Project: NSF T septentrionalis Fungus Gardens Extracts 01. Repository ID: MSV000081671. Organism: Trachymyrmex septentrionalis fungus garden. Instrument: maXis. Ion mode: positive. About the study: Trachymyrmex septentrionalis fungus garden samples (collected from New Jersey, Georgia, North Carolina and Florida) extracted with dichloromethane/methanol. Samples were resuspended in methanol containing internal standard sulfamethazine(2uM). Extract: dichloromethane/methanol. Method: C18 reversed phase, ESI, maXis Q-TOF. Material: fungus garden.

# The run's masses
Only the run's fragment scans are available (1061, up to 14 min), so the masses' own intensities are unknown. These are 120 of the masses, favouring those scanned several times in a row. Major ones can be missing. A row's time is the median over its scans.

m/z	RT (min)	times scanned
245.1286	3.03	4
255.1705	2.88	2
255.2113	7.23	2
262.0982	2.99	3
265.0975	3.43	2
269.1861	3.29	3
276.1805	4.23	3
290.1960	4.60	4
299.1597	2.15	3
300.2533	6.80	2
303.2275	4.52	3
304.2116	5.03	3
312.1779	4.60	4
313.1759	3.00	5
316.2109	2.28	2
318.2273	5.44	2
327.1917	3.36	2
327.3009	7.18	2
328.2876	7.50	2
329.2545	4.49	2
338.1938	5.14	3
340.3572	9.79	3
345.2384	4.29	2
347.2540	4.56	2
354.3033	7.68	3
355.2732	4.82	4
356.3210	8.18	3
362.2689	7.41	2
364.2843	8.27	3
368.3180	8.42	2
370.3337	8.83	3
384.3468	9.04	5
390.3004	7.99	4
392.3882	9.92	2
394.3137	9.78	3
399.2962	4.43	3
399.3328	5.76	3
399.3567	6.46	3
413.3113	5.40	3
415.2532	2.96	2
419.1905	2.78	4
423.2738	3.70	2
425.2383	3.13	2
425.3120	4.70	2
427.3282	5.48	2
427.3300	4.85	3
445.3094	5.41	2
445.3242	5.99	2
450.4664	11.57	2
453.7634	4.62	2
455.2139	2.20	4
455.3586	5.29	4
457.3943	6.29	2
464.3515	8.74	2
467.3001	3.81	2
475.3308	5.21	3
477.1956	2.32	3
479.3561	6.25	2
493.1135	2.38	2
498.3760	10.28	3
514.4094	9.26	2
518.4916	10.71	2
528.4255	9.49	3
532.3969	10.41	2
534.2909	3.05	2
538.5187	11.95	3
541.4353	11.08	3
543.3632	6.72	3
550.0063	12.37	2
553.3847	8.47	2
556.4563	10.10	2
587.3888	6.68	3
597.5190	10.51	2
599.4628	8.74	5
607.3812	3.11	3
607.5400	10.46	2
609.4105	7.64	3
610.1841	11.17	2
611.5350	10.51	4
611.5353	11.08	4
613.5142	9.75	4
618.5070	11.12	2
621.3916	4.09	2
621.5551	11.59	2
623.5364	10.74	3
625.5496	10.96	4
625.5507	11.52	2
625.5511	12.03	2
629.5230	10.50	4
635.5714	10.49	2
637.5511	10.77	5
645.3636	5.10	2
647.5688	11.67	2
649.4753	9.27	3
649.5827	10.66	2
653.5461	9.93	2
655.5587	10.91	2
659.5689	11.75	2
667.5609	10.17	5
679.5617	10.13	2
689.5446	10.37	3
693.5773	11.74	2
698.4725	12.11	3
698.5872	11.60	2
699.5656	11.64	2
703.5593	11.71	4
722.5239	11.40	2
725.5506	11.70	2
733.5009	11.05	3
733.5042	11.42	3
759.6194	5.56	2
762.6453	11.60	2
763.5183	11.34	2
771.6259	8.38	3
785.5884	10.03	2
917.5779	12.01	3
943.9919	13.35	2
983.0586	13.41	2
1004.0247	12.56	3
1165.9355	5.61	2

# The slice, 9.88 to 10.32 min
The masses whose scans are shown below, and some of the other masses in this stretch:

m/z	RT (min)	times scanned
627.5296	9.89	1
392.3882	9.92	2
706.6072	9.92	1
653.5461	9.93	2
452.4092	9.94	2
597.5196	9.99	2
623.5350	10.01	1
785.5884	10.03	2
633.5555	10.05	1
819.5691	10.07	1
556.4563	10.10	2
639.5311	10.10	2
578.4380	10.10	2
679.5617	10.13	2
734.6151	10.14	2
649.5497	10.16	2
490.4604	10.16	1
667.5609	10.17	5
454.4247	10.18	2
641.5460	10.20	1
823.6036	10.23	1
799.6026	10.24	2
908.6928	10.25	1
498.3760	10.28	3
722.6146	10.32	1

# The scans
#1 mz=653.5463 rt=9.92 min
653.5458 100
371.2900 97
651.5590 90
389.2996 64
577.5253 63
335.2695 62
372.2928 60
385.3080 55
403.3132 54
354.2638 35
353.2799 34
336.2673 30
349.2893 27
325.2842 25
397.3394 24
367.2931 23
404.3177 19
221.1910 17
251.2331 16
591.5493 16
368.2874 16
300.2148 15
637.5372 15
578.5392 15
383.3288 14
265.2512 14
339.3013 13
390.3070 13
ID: Best ion formula, uncertain: C38H73N2O6+.

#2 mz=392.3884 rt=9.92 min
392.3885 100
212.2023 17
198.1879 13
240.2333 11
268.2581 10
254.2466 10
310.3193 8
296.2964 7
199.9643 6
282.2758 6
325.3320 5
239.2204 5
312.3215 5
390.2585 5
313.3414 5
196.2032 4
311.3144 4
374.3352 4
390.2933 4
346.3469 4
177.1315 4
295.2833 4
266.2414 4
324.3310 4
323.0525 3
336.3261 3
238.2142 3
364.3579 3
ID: C26H50NO+; most likely C26H49NO as [M+H]+. No structure assigned.

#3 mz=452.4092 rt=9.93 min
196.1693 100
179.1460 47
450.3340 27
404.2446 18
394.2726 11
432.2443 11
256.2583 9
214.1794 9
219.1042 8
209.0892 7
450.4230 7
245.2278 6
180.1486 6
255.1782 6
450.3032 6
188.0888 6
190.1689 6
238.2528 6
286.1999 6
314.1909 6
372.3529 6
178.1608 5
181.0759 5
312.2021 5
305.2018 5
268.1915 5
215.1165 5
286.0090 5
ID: Best ion formula, uncertain: C28H54NO3+.

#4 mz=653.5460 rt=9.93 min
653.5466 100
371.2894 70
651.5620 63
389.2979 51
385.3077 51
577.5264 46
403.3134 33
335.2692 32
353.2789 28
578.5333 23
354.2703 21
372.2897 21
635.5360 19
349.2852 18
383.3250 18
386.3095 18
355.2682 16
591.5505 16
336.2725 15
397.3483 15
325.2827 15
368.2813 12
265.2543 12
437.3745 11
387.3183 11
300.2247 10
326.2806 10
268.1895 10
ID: Best ion formula, uncertain: C38H73N2O6+.

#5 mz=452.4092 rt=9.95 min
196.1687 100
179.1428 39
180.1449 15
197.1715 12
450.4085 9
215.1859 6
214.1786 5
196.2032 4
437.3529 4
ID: Likely the lipid Cer 28:2;O2 (C28H53NO3, [M+H]+).
Peak formulas, by exact mass: 196.1687 C12H22NO+ | 179.1428 C12H19O+

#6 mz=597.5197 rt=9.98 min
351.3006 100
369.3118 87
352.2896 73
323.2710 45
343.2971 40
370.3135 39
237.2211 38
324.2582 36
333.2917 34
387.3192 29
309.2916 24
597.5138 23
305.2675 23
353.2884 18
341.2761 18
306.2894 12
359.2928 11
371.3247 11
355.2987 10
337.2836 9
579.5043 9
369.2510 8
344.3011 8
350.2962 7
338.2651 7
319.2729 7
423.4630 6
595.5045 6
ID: Best ion formula, uncertain: C38H70NaO3+. Another ion of the same compound would help confirm this.
Peak formulas, by exact mass: 369.3118 C24H42NaO+ | 343.2971 C22H40NaO+ | 237.2211 C16H29O+

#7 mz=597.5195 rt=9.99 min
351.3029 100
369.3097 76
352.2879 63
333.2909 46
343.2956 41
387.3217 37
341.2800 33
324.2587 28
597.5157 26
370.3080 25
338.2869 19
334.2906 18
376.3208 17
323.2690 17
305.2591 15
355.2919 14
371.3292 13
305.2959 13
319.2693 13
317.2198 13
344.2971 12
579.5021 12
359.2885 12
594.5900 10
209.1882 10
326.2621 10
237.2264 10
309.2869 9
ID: Best ion formula, uncertain: C35H69N2O5+. This spectrum alone may not be enough to confirm it.

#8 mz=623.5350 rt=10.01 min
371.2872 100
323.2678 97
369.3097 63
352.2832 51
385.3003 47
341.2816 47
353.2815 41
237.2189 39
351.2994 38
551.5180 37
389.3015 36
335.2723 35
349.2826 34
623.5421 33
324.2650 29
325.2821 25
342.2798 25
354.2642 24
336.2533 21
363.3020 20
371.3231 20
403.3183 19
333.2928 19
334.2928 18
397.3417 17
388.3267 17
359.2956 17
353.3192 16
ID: The ion is C37H71N2O5+. This scan alone may not settle the call.

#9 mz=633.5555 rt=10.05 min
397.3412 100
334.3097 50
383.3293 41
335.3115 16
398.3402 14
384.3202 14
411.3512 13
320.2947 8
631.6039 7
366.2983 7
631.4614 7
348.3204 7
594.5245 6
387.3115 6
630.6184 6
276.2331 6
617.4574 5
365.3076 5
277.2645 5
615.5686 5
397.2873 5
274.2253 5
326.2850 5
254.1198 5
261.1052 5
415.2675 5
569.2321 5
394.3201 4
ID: Best ion formula, uncertain: C39H73N2O4+.
Peak formulas, by exact mass: 397.3412 C23H45N2O3+ | 366.2983 C22H40NO3+ | 334.3097 C22H40NO+ | 326.2850 C23H36N+ | 320.2947 C21H38NO+ | 277.2645 C18H33N2+ | 276.2331 C18H30NO+

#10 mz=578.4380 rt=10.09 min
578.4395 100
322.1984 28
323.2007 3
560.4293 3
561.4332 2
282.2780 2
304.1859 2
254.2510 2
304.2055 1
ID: C32H61NNaO6+; most likely C32H61NO6 as [M+Na]+. No structure assigned. Another ion of the same compound would help confirm this.
Peak formulas, by exact mass: 578.4395 C32H61NNaO6+ precursor | 560.4293 C32H59NNaO5+ (loss of H2O) | 322.1984 C16H29NNaO4+ | 282.2780 C18H36NO+

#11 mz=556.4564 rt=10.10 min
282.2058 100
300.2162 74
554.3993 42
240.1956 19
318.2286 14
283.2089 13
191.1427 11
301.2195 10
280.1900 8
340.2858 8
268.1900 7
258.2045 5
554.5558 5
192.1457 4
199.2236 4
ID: Appears at about the same time as scan 10, and the two masses fit one molecule, C32H61NO6, as [M+Na]+ there and [M+H]+ here. The ion is then C32H62NO6+.
Peak formulas, by exact mass: 340.2858 C20H38NO3+ | 318.2286 C16H32NO5+ | 300.2162 C16H30NO4+ | 282.2058 C16H28NO3+ | 280.1900 C16H26NO3+ | 268.1900 C15H26NO3+ | 240.1956 C14H26NO2+ | 191.1427 C13H19O+

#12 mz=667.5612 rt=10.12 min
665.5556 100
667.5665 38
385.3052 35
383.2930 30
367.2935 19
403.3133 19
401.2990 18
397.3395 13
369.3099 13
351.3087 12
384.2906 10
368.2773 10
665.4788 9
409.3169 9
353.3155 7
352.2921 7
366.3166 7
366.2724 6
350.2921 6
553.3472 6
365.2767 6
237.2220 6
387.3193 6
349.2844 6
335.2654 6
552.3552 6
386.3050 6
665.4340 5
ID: Best ion formula, uncertain: C39H75N2O6+. This scan alone may not settle the call.

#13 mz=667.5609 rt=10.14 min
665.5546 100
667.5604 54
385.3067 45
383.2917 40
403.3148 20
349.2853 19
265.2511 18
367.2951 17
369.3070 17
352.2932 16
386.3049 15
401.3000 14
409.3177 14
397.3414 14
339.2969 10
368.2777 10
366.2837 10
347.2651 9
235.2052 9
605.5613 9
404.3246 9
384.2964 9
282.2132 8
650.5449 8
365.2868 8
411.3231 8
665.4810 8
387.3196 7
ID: Best ion formula, uncertain: C39H75N2O6+. This scan alone may not settle the call.
Peak formulas, by exact mass: 667.5604 C39H75N2O6+ precursor | 605.5613 C38H73N2O3+ (loss of CH2O3) | 411.3231 C23H43N2O4+ | 409.3177 C24H43NO4+• | 403.3148 C21H43N2O5+ | 401.3000 C21H41N2O5+ | 397.3414 C23H45N2O3+ | 387.3196 C21H43N2O4+ | 385.3067 C21H41N2O4+ | 383.2917 C21H39N2O4+ | 368.2777 C21H38NO4+ | 367.2951 C21H39N2O3+ | 366.2837 C18H40NO6+ | 349.2853 C21H37N2O2+ | 265.2511 C18H33O+ | 235.2052 C16H27O+

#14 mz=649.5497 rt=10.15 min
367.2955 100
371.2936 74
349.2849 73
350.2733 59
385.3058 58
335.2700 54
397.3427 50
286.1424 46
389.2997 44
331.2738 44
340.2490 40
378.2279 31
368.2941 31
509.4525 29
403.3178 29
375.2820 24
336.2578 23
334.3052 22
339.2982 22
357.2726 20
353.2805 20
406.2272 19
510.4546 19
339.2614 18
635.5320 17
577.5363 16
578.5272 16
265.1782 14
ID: Best ion formula, uncertain: C39H73N2O5+. Another ion of the same compound would help confirm this.
Peak formulas, by exact mass: 635.5320 C38H71N2O5+ (loss of CH2) | 403.3178 C21H43N2O5+ | 397.3427 C23H45N2O3+ | 389.2997 C20H41N2O5+ | 385.3058 C21H41N2O4+ | 367.2955 C21H39N2O3+ | 353.2805 C20H37N2O3+ | 349.2849 C21H37N2O2+ | 340.2490 C19H34NO4+ | 335.2700 C20H35N2O2+ | 331.2738 C21H35N2O+ | 286.1424 C17H20NO3+

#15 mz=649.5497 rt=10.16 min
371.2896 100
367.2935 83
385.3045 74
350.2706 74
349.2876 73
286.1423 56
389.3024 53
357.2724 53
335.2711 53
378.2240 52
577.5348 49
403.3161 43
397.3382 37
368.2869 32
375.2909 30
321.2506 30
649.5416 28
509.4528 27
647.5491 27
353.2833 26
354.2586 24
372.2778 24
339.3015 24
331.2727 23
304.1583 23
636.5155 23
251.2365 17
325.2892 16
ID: Best ion formula, uncertain: C39H73N2O5+. Another ion of the same compound would help confirm this.
Peak formulas, by exact mass: 403.3161 C21H43N2O5+ | 389.3024 C20H41N2O5+ | 385.3045 C21H41N2O4+ | 371.2896 C20H39N2O4+ | 367.2935 C21H39N2O3+ | 353.2833 C25H37O+ | 350.2706 C24H34N2+• | 349.2876 C26H37+ | 339.3015 C20H39N2O2+ | 331.2727 C21H35N2O+ | 325.2892 C24H37+ | 286.1423 C17H20NO3+ | 251.2365 C17H31O+

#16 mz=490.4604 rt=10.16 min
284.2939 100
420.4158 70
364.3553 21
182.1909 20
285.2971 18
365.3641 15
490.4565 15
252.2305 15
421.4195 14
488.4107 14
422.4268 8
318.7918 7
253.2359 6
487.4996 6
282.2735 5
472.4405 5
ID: Best ion formula, uncertain: C32H60NO2+. This scan alone may not settle the call.
Peak formulas, by exact mass: 490.4565 C32H60NO2+ precursor | 364.3553 C24H46NO+ | 284.2939 C18H38NO+ | 182.1909 C12H24N+

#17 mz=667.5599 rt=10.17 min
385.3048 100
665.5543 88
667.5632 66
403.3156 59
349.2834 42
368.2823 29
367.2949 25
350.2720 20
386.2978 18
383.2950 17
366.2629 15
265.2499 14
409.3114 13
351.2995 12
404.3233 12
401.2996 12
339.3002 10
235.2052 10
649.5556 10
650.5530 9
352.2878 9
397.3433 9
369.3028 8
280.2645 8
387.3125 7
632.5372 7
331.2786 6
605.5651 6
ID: C39H75N2O6+; most likely C39H74N2O6 as [M+H]+. No structure assigned.
Peak formulas, by exact mass: 667.5632 C39H75N2O6+ precursor | 403.3156 C21H43N2O5+ | 401.2996 C21H41N2O5+ | 397.3433 C23H45N2O3+ | 385.3048 C21H41N2O4+ | 367.2949 C21H39N2O3+ | 366.2629 C21H36NO4+ | 351.2995 C21H39N2O2+ | 350.2720 C24H34N2+• | 349.2834 C21H37N2O2+ | 339.3002 C20H39N2O2+ | 280.2645 C18H34NO+ | 235.2052 C16H27O+

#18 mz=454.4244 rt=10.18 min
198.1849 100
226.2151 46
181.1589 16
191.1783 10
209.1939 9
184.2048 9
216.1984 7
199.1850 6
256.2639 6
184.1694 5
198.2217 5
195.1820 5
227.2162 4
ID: The ion is C28H56NO3+. This scan alone may not settle the call.
Peak formulas, by exact mass: 256.2639 C16H34NO+ | 198.2217 C13H28N+ | 198.1849 C12H24NO+ | 191.1783 C14H23+ | 184.1694 C11H22NO+ | 181.1589 C12H21O+

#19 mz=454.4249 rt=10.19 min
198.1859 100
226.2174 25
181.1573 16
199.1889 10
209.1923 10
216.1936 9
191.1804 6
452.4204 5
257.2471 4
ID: The ion is C28H56NO3+. This scan alone may not settle the call.
Peak formulas, by exact mass: 257.2471 C16H33O2+ | 226.2174 C14H28NO+ | 198.1859 C12H24NO+

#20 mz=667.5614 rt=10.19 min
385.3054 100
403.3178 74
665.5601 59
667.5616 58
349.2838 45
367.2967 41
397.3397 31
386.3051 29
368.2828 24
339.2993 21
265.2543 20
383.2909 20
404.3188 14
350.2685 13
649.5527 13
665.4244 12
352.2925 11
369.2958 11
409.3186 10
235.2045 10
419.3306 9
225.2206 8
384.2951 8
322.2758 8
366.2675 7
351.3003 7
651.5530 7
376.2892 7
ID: C39H75N2O6+; most likely C39H74N2O6 as [M+H]+. No structure assigned.
Peak formulas, by exact mass: 649.5527 C39H73N2O5+ (loss of H2O) | 409.3186 C24H43NO4+• | 403.3178 C21H43N2O5+ | 385.3054 C21H41N2O4+ | 383.2909 C21H39N2O4+ | 367.2967 C21H39N2O3+ | 351.3003 C21H39N2O2+ | 350.2685 C21H36NO3+ | 349.2838 C21H37N2O2+ | 339.2993 C20H39N2O2+ | 235.2045 C16H27O+ | 225.2206 C15H29O+

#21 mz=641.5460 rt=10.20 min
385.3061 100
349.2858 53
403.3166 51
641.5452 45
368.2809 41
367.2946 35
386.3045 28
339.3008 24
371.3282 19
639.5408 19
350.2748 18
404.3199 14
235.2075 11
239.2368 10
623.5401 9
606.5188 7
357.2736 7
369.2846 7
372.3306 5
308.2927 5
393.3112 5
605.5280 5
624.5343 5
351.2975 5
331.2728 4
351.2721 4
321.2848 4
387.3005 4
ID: C37H73N2O6+; most likely C37H72N2O6 as [M+H]+. No structure assigned.
Peak formulas, by exact mass: 403.3166 C21H43N2O5+ | 385.3061 C21H41N2O4+ | 371.3282 C21H43N2O3+ | 368.2809 C21H38NO4+ | 367.2946 C21H39N2O3+ | 357.2736 C19H37N2O4+ | 351.2721 C18H39O6+ | 349.2858 C21H37N2O2+ | 339.3008 C20H39N2O2+ | 331.2728 C21H35N2O+ | 239.2368 C16H31O+

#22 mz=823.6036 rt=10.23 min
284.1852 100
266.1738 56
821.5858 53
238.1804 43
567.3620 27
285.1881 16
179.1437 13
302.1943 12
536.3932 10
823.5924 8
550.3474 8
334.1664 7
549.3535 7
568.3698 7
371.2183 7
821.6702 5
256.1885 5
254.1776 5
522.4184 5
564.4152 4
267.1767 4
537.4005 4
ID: Best ion formula, uncertain: C46H88KO9+. Another ion of the same compound would help confirm this.

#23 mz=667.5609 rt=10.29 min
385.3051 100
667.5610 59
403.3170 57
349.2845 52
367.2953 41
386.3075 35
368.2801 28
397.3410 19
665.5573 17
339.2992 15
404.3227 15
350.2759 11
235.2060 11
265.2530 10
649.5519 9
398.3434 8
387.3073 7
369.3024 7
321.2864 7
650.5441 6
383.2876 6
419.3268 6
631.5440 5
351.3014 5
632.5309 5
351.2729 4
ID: C39H75N2O6+; most likely C39H74N2O6 as [M+H]+. No structure assigned.
Peak formulas, by exact mass: 649.5519 C39H73N2O5+ (loss of H2O) | 403.3170 C21H43N2O5+ | 397.3410 C23H45N2O3+ | 385.3051 C21H41N2O4+ | 368.2801 C21H38NO4+ | 367.2953 C21H39N2O3+ | 351.3014 C21H39N2O2+ | 351.2729 C18H39O6+ | 349.2845 C21H37N2O2+ | 339.2992 C20H39N2O2+ | 265.2530 C18H33O+ | 235.2060 C16H27O+

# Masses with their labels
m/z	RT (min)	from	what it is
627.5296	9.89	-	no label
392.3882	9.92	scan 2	probably C26H49NO [M+H]+
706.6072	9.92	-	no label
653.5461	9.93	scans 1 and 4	tentatively C38H73N2O6+
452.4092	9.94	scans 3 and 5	likely Cer 28:2;O2, C28H53NO3 [M+H]+
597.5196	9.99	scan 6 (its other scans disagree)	tentatively C38H70NaO3+
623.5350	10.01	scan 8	probably C37H71N2O5+
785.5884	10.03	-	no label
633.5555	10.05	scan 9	tentatively C39H73N2O4+
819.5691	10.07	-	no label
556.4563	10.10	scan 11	probably C32H61NO6 [M+H]+
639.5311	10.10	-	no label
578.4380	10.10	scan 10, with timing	probably [M+Na]+ of the molecule that gives 556.4563 (C32H61NO6)
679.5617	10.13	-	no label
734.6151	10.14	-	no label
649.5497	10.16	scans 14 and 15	tentatively C39H73N2O5+
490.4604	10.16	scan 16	tentatively C32H60NO2+
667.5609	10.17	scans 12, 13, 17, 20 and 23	probably C39H74N2O6 [M+H]+
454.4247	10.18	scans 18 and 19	probably C28H56NO3+
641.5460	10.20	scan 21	probably C37H72N2O6 [M+H]+
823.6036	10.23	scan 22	tentatively C46H88KO9+
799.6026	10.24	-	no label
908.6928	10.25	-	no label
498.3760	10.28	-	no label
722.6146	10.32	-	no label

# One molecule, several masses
- At 10.10 min, 2 masses probably come from one molecule, C32H61NO6: 556.4563 [M+H]+ and 578.4380 [M+Na]+.